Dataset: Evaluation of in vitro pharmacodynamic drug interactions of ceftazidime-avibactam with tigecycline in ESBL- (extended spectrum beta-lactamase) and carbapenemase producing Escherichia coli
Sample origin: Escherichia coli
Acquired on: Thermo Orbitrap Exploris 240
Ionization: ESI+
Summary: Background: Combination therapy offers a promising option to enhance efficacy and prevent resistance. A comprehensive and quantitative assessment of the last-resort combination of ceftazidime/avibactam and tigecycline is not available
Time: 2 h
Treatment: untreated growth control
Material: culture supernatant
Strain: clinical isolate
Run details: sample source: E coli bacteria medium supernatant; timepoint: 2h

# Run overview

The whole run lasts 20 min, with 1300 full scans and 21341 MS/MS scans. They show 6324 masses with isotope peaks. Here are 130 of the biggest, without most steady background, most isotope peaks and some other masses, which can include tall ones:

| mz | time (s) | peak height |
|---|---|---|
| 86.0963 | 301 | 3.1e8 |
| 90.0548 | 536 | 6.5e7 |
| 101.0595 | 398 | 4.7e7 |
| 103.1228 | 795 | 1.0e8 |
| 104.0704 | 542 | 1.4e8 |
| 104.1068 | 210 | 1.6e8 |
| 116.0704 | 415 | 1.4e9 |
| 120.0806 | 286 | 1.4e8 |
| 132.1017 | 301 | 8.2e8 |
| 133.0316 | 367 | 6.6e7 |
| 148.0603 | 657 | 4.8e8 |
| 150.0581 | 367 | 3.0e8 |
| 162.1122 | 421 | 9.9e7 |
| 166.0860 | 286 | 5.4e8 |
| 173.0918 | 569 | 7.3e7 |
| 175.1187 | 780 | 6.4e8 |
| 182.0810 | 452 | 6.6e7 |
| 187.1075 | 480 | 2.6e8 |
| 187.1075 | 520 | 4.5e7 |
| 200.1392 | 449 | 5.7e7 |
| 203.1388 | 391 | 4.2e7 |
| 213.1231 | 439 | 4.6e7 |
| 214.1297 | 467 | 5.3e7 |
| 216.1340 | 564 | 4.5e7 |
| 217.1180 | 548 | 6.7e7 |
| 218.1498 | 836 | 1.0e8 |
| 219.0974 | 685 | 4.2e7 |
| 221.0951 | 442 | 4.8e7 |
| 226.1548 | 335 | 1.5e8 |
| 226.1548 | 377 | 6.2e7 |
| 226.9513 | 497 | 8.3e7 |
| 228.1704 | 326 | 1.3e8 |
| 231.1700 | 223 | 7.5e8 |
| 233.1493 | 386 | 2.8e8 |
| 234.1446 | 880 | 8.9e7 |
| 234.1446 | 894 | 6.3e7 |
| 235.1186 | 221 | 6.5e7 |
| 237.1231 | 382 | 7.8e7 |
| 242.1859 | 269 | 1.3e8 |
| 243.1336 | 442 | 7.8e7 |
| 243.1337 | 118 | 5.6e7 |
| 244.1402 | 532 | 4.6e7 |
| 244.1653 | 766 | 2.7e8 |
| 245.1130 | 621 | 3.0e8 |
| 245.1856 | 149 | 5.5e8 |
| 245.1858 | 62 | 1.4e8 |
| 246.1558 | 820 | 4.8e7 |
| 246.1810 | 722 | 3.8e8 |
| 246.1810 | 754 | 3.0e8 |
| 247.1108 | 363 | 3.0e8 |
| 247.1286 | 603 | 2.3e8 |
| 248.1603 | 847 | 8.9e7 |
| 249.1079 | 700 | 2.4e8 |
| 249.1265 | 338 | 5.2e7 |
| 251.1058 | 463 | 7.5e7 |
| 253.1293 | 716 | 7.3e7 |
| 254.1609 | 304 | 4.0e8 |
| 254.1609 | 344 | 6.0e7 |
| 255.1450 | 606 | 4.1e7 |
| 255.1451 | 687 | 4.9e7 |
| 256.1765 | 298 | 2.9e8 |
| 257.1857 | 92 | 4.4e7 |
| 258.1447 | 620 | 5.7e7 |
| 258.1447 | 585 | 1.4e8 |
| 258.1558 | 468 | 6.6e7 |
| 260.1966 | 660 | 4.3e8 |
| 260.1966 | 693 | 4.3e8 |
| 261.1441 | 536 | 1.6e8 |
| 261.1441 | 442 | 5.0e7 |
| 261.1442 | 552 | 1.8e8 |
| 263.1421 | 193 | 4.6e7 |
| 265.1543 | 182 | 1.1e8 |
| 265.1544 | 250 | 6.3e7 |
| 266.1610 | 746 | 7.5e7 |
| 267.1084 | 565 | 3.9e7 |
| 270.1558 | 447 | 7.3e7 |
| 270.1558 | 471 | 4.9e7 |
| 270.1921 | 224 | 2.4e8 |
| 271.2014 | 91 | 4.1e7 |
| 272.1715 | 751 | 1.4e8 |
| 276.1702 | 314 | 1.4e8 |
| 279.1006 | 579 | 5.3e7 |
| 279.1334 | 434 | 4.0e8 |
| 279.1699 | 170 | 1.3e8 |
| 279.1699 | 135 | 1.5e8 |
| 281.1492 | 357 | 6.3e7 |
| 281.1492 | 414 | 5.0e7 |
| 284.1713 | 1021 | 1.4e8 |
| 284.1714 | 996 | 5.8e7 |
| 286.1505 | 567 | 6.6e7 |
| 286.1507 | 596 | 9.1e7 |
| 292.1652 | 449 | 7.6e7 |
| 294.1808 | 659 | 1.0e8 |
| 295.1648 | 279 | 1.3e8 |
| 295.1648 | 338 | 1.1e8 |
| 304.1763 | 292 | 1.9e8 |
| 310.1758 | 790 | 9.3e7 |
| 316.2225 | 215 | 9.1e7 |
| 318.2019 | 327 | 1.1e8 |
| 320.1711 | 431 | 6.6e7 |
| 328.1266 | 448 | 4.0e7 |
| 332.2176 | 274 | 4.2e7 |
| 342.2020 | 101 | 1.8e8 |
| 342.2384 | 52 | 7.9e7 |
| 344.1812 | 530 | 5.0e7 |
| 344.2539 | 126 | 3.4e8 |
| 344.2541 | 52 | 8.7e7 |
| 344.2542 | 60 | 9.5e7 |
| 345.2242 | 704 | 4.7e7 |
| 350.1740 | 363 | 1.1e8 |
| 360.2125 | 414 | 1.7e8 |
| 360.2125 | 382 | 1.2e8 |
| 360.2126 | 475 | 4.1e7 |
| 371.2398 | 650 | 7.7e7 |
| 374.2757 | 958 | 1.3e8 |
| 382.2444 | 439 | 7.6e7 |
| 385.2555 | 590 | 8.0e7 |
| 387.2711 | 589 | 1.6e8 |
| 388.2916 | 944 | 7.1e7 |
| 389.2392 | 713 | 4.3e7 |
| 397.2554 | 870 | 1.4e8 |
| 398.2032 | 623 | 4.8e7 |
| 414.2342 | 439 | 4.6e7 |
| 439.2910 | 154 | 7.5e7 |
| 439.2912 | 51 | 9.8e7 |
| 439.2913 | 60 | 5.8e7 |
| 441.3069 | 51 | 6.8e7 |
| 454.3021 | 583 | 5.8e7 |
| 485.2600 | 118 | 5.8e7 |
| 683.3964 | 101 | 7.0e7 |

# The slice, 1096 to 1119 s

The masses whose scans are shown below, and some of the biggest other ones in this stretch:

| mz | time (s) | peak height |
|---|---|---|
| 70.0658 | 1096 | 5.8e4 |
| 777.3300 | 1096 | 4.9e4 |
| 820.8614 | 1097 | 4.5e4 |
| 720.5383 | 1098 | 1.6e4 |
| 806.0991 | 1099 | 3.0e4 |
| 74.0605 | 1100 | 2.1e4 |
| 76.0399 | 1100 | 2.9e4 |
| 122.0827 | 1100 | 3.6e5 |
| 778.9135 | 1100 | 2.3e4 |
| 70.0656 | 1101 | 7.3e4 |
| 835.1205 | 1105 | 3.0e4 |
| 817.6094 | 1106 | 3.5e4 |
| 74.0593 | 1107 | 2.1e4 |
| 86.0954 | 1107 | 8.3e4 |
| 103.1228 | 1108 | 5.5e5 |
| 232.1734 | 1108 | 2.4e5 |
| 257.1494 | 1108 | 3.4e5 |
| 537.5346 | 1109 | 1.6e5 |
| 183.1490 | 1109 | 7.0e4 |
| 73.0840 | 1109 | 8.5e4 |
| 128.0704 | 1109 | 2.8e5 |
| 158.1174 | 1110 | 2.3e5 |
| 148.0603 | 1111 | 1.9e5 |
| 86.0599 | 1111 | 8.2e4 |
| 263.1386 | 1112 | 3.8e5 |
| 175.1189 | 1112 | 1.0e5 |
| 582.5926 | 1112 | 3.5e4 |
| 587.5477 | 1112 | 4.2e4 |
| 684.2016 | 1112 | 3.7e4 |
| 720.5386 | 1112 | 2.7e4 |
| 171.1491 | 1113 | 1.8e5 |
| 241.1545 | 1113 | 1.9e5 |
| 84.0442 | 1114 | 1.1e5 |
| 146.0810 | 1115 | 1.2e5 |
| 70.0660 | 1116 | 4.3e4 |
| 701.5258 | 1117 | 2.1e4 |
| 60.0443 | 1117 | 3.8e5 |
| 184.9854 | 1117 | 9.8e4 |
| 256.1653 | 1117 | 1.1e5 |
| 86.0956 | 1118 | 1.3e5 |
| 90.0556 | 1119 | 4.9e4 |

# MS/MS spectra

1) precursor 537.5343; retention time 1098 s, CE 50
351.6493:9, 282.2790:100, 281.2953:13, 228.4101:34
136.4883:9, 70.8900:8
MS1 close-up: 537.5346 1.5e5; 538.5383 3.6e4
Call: Likely formula C34H68N2O2 ([M+H]+, ion C34H69N2O2+).
Chance of each structure for C34H68N2O2 [M+H]+: N-[2-(hexadecanoylamino)ethyl]hexadecanamide, CCCCCCCCCCCCCCCC(=O)NCCNC(=O)CCCCCCCCCCCCCCC 0.22; 2-hexyl-N-[2-(2-hexyldecanoylamino)ethyl]decanamide, CCCCCCCCC(CCCCCC)C(=O)NCCNC(=O)C(CCCCCC)CCCCCCCC 0.06; none of these 0.72
Fragment ions: 281.2953 = C18H37N2+; 282.2790 = C18H36NO+

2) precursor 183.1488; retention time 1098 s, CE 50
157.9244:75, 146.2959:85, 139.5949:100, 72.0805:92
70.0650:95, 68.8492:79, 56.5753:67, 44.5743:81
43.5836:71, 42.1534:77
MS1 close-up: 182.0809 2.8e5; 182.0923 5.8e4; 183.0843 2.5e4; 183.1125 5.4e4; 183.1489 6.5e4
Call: Likely formula C10H18N2O ([M+H]+, ion C10H19N2O+). Much of the strong signal is not assigned to this ion. The spectrum may be mixed.

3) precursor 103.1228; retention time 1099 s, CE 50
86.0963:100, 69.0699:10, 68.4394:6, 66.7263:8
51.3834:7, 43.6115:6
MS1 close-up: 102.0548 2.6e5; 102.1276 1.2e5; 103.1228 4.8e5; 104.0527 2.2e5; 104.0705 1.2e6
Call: C5H14N2, seen as [M+H]+; assigned to Cadaverine, NCCCCCN.
Chance of each structure for C5H14N2 [M+H]+: Cadaverine, NCCCCCN 0.91; none of these 0.09
Fragment ions: 86.0963 = C5H12N+

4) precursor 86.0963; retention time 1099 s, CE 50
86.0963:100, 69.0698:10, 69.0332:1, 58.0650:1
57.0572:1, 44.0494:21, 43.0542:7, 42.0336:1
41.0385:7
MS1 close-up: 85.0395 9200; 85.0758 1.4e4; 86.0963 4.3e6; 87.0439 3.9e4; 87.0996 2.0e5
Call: The ion is C5H12N+.
Fragment ions: 41.0385 = C3H5+; 42.0336 = C2H4N+; 43.0542 = C3H7+; 44.0494 = C2H6N+; 69.0698 = C5H9+; 86.0963 = C5H12N+ precursor

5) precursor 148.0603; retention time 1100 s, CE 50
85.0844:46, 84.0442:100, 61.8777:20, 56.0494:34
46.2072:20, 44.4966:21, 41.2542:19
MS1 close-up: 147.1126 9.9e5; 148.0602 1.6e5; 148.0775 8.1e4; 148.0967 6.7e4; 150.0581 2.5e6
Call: [M+H]+ of C5H9NO4; best candidate, uncertain: glutamic acid, NC(CCC(=O)O)C(=O)O. The spectrum may be mixed.
Chance of each structure for C5H9NO4 [M+H]+: glutamic acid, NC(CCC(=O)O)C(=O)O 0.63; none of these 0.37
Fragment ions: 56.0494 = C3H6N+; 84.0442 = C4H6NO+

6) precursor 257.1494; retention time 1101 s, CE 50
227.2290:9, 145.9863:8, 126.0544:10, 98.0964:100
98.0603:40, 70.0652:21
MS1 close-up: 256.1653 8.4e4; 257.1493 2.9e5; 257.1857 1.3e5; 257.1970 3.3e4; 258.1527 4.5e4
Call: Likely formula C12H20N2O4 ([M+H]+, ion C12H21N2O4+).
Chance of each structure for C12H20N2O4 [M+H]+: CCC(C)C(NC(=O)CN1CCCC1=O)C(=O)O 0.10; CC(C)CC(NC(=O)C1CCCN1C=O)C(=O)O (in silico) 0.06; CCC(C)C(NC(=O)C1CCCN1C=O)C(=O)O (in silico) 0.05; CC(C)CC(NC(=O)CN1CCCC1=O)C(=O)O 0.03; none of these 0.76
Fragment ions: 70.0652 = C4H8N+; 98.0603 = C5H8NO+; 98.0964 = C6H12N+; 126.0544 = C6H8NO2+

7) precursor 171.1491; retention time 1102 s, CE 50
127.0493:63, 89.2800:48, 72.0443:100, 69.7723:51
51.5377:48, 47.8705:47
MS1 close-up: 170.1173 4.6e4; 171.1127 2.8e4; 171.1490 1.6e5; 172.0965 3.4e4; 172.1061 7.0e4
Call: The ion is C9H19N2O+. This scan alone may not settle the call. Much of the strong signal is not assigned to this ion.

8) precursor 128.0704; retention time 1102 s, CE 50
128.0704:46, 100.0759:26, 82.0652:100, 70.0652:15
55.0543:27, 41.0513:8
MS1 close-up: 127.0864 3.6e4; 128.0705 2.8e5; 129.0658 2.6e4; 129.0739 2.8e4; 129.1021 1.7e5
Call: The ion is C6H10NO2+.
Chance of each structure: O=C(O)C1=NCCCC1 as [M+H]+ 0.31; Isoguvacine, O=C(O)C1=CCNCC1 as [M+H]+ 0.07; O=C(O)C1CCC(O)CN1 as [M+H-H2O]+ 0.04; 4-Methylene-proline, C=C1CNC(C(=O)O)C1 as [M+H]+ 0.04; none of these 0.54
Fragment ions: 55.0543 = C4H7+; 70.0652 = C4H8N+; 82.0652 = C5H8N+; 100.0759 = C5H10NO+; 128.0704 = C6H10NO2+ precursor

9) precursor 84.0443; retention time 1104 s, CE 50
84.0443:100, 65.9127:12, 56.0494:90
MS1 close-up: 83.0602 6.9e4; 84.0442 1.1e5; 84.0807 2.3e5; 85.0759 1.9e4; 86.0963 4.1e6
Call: Likely formula C4H5NO ([M+H]+, ion C4H6NO+). This scan alone may not settle the call. The spectrum may be mixed.
Fragment ions: 56.0494 = C3H6N+; 84.0443 = C4H6NO+ precursor

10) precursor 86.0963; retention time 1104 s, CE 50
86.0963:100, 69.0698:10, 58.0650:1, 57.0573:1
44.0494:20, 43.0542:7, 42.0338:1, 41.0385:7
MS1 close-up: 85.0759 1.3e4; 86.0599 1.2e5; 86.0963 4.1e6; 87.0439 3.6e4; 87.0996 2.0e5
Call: The ion is C5H12N+.
Fragment ions: 41.0385 = C3H5+; 42.0338 = C2H4N+; 43.0542 = C3H7+; 44.0494 = C2H6N+; 58.0650 = C3H8N+; 69.0698 = C5H9+; 86.0963 = C5H12N+ precursor

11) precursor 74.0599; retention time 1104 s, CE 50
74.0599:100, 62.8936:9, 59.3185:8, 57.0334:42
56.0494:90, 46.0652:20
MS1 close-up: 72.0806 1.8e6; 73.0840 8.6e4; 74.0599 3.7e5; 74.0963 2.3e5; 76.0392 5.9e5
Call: Likely formula C3H7NO ([M+H]+, ion C3H8NO+).
Chance of each structure for C3H7NO [M+H]+: Aminoacetone, CC(=O)CN 0.39; Propanamide, CCC(N)=O 0.09; 2-aminoprop-2-en-1-ol, C=C(N)CO 0.03; none of these 0.49
Fragment ions: 46.0652 = C2H8N+; 56.0494 = C3H6N+; 57.0334 = C3H5O+; 74.0599 = C3H8NO+ precursor

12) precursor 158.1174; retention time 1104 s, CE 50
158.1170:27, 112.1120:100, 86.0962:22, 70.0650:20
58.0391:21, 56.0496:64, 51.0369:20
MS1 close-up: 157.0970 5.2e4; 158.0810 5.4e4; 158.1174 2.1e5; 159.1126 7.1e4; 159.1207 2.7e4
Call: Likely formula C8H15NO2 ([M+H]+, ion C8H16NO2+). Class: Carboxylic acids and derivatives.
Chance of each structure for C8H15NO2 [M+H]+: 2-(ethenylamino)-4-methylpentanoic acid, C=CNC(CC(C)C)C(=O)O 0.18; 2-methyl-4-(2-methylpropyl)-1,3-oxazolidin-5-one, CC(C)CC1NC(C)OC1=O 0.09; 2-(pentylideneamino)propanoic acid, CCCCC=NC(C)C(=O)O 0.06; C=CNC(C(=O)O)C(C)CC (in silico) 0.05; none of these 0.62
Fragment ions: 56.0496 = C3H6N+; 70.0650 = C4H8N+; 86.0962 = C5H12N+; 112.1120 = C7H14N+; 158.1170 = C8H16NO2+ precursor

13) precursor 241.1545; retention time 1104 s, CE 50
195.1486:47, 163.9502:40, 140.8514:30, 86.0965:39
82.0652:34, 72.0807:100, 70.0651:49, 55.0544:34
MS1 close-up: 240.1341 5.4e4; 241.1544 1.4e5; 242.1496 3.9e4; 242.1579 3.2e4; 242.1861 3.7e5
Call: The ion is C12H21N2O3+. Class: Carboxylic acids and derivatives.
Fragment ions: 55.0544 = C4H7+; 70.0651 = C4H8N+; 72.0807 = C4H10N+; 82.0652 = C5H8N+; 86.0965 = C5H12N+; 195.1486 = C11H19N2O+

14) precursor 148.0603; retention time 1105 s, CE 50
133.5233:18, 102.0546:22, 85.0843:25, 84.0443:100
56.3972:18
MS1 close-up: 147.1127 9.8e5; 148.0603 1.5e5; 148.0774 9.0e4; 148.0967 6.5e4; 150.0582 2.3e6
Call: Likely formula C5H9NO4 ([M+H]+, ion C5H10NO4+). The spectrum may be mixed.
Chance of each structure for C5H9NO4 [M+H]+: glutamic acid, NC(CCC(=O)O)C(=O)O 0.43; 4-Hydroxyglutamate semialdehyde, NC(CC(O)C=O)C(=O)O 0.05; none of these 0.52
Fragment ions: 84.0443 = C4H6NO+; 102.0546 = C4H8NO2+

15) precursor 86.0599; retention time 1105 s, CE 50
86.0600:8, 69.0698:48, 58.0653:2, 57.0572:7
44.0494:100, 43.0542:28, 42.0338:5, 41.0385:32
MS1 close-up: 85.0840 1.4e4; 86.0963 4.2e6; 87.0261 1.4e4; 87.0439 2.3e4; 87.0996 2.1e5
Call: Likely formula C4H7NO ([M+H]+, ion C4H8NO+). The spectrum may be mixed.
Chance of each structure for C4H7NO [M+H]+: pyrrolidin-3-one, O=C1CCNC1 0.10; 2-methylazetidin-3-one, CC1NCC1=O 0.03; none of these 0.87
Fragment ions: 41.0385 = C3H5+; 42.0338 = C2H4N+; 43.0542 = C3H7+; 44.0494 = C2H6N+; 86.0600 = C4H8NO+ precursor

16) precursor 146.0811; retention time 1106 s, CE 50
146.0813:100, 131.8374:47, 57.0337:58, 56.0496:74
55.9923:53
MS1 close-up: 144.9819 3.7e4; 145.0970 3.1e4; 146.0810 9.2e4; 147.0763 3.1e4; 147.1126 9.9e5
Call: Likely formula C6H11NO3 ([M+H]+, ion C6H12NO3+).
Fragment ions: 56.0496 = C3H6N+; 57.0337 = C3H5O+; 146.0813 = C6H12NO3+ precursor

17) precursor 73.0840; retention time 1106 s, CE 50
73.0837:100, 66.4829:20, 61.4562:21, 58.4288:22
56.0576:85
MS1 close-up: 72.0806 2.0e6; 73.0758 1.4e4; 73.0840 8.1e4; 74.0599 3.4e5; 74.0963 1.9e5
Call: The ion is C4H10N+. The selected precursor is its M+1 isotope peak.

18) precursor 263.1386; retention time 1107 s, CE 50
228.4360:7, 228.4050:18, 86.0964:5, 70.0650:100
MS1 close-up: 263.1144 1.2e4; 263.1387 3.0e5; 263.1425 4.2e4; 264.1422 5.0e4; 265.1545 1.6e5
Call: Likely formula C14H18N2O3 ([M+H]+, ion C14H19N2O3+).
Chance of each structure for C14H18N2O3 [M+H]+: Prolylyphenylalanine, O=C(O)C(Cc1ccccc1)NC(=O)C1CCCN1 0.30; none of these 0.70
Fragment ions: 70.0650 = C4H8N+; 86.0964 = C5H12N+

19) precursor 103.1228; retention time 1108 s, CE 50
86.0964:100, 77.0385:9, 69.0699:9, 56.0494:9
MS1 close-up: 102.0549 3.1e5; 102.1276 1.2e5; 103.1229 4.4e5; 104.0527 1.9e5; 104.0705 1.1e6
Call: [M+H]+ of C5H14N2, probably Cadaverine, NCCCCCN.
Chance of each structure for C5H14N2 [M+H]+: Cadaverine, NCCCCCN 0.86; none of these 0.14
Fragment ions: 56.0494 = C3H6N+; 86.0964 = C5H12N+

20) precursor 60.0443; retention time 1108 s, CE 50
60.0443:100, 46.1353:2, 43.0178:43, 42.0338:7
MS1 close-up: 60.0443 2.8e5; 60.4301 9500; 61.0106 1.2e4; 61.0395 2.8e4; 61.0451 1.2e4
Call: Tentatively Acetamide, CC(N)=O or a related isomer (C2H5NO, [M+H]+).
Chance of each structure for C2H5NO [M+H]+: Acetamide, CC(N)=O 0.48; none of these 0.52
Fragment ions: 42.0338 = C2H4N+; 43.0178 = C2H3O+; 60.0443 = C2H6NO+ precursor

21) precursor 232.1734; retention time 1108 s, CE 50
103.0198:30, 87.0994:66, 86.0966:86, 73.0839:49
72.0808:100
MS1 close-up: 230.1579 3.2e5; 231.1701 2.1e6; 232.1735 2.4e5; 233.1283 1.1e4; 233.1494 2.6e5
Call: Tentatively ValylIsoleucine, CCC(C)C(NC(=O)C(N)C(C)C)C(=O)O or a related isomer (C11H22N2O3, [M+H]+). Class: Carboxylic acids and derivatives. The selected precursor is its M+1 isotope peak.

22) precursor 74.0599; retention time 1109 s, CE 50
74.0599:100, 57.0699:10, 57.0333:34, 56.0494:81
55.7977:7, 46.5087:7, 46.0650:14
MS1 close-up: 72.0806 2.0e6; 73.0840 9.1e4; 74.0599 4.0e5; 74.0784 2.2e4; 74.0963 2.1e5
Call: Likely formula C3H7NO ([M+H]+, ion C3H8NO+).
Chance of each structure for C3H7NO [M+H]+: Aminoacetone, CC(=O)CN 0.39; Propanamide, CCC(N)=O 0.09; 2-aminoprop-2-en-1-ol, C=C(N)CO 0.03; none of these 0.49
Fragment ions: 46.0650 = C2H8N+; 56.0494 = C3H6N+; 57.0333 = C3H5O+; 74.0599 = C3H8NO+ precursor

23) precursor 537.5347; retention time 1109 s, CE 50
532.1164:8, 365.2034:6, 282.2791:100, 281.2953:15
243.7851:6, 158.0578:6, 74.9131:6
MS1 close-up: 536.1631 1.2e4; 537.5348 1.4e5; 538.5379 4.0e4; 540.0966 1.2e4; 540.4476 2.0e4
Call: Best ion formula, uncertain: C34H69N2O2+.
Chance of each structure for C34H68N2O2 [M+H]+: N-[2-(hexadecanoylamino)ethyl]hexadecanamide, CCCCCCCCCCCCCCCC(=O)NCCNC(=O)CCCCCCCCCCCCCCC 0.46; 2-hexyl-N-[2-(2-hexyldecanoylamino)ethyl]decanamide, CCCCCCCCC(CCCCCC)C(=O)NCCNC(=O)C(CCCCCC)CCCCCCCC 0.05; none of these 0.49
Fragment ions: 281.2953 = C18H37N2+; 282.2791 = C18H36NO+

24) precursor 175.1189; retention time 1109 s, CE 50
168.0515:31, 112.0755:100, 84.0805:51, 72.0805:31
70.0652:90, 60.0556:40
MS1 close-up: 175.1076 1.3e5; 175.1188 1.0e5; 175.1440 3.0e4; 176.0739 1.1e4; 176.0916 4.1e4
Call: [M+H]+ of C6H14N4O2, probably Arginine, NC(N)=NCCCC(N)C(=O)O. The spectrum may be mixed.
Chance of each structure for C6H14N4O2 [M+H]+: Arginine, NC(N)=NCCCC(N)C(=O)O 0.74; none of these 0.26
Fragment ions: 70.0652 = C4H8N+; 72.0805 = C4H10N+; 84.0805 = C5H10N+

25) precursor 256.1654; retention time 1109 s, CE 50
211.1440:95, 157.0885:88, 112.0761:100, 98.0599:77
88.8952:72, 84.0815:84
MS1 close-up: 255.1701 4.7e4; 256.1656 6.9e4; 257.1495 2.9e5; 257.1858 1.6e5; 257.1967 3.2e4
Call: Best ion formula, uncertain: C12H22N3O3+. This scan alone may not settle the call.
Fragment ions: 84.0815 = C5H10N+; 98.0599 = C5H8NO+; 112.0761 = C6H10NO+; 157.0885 = C11H11N+•; 211.1440 = C11H19N2O2+

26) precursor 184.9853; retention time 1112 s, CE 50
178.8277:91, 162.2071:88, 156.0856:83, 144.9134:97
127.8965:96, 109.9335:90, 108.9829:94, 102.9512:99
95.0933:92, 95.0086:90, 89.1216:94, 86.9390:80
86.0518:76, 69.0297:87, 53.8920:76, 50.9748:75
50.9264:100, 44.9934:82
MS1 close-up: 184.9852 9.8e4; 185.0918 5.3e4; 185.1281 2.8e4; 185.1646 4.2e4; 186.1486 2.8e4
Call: Reads as inorganic or metal-containing ion. The spectrum may be mixed.

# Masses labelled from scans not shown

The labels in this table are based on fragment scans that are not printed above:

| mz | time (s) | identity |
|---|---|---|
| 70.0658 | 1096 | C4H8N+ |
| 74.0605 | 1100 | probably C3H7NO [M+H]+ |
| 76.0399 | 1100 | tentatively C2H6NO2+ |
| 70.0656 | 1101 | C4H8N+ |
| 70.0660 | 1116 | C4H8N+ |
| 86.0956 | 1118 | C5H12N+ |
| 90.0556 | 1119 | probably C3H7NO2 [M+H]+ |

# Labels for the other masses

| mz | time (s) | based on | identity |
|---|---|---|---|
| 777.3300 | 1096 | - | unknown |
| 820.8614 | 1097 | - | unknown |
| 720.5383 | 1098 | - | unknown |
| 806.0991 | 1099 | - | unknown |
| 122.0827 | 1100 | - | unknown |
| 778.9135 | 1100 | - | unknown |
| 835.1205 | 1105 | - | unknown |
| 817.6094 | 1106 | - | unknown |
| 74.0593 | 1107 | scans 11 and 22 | probably C3H7NO [M+H]+ |
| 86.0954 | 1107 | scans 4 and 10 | C5H12N+ |
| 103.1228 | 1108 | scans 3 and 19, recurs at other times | Cadaverine, C5H14N2 [M+H]+ (perhaps background, or a peak's tail) |
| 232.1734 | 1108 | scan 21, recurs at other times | perhaps an isotope peak of C11H23N2O3+ (perhaps background, or a peak's tail) |
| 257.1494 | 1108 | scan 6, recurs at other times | probably C12H20N2O4 [M+H]+ (perhaps background, or a peak's tail) |
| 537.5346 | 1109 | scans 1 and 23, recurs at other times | probably C34H68N2O2 [M+H]+ (perhaps background, or a peak's tail) |
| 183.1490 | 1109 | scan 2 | probably C10H18N2O [M+H]+ (the spectrum may be mixed) |
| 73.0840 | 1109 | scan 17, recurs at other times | perhaps an isotope peak of C4H10N+ (perhaps background, or a peak's tail) |
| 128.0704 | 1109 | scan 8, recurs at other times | C6H10NO2+ (perhaps background, or a peak's tail) |
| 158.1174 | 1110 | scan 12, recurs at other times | probably C8H15NO2 [M+H]+ (perhaps background, or a peak's tail) |
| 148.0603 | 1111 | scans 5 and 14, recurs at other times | tentatively glutamic acid, C5H9NO4 [M+H]+ (the spectrum may be mixed) (perhaps background, or a peak's tail) |
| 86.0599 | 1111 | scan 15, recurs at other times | probably C4H7NO [M+H]+ (the spectrum may be mixed) (perhaps background, or a peak's tail) |
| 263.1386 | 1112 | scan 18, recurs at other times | probably C14H18N2O3 [M+H]+ (perhaps background, or a peak's tail) |
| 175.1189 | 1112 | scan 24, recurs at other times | likely Arginine, C6H14N4O2 [M+H]+ (the spectrum may be mixed) (perhaps background, or a peak's tail) |
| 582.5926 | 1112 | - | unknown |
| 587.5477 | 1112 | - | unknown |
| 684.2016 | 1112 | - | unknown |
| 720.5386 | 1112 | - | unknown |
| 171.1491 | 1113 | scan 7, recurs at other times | probably C9H19N2O+ (the spectrum may be mixed) (perhaps background, or a peak's tail) |
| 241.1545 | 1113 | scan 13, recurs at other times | C12H21N2O3+ (perhaps background, or a peak's tail) |
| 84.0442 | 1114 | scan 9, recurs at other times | probably C4H5NO [M+H]+ (the spectrum may be mixed) (perhaps background, or a peak's tail) |
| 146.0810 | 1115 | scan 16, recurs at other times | probably C6H11NO3 [M+H]+ (perhaps background, or a peak's tail) |
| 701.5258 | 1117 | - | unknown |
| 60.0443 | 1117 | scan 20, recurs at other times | tentatively Acetamide or an isomer, C2H5NO [M+H]+ (perhaps background, or a peak's tail) |
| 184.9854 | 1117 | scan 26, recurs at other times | probably an inorganic or metal-containing ion (perhaps background, or a peak's tail) |
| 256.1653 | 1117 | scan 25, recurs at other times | tentatively C12H22N3O3+ (perhaps background, or a peak's tail) |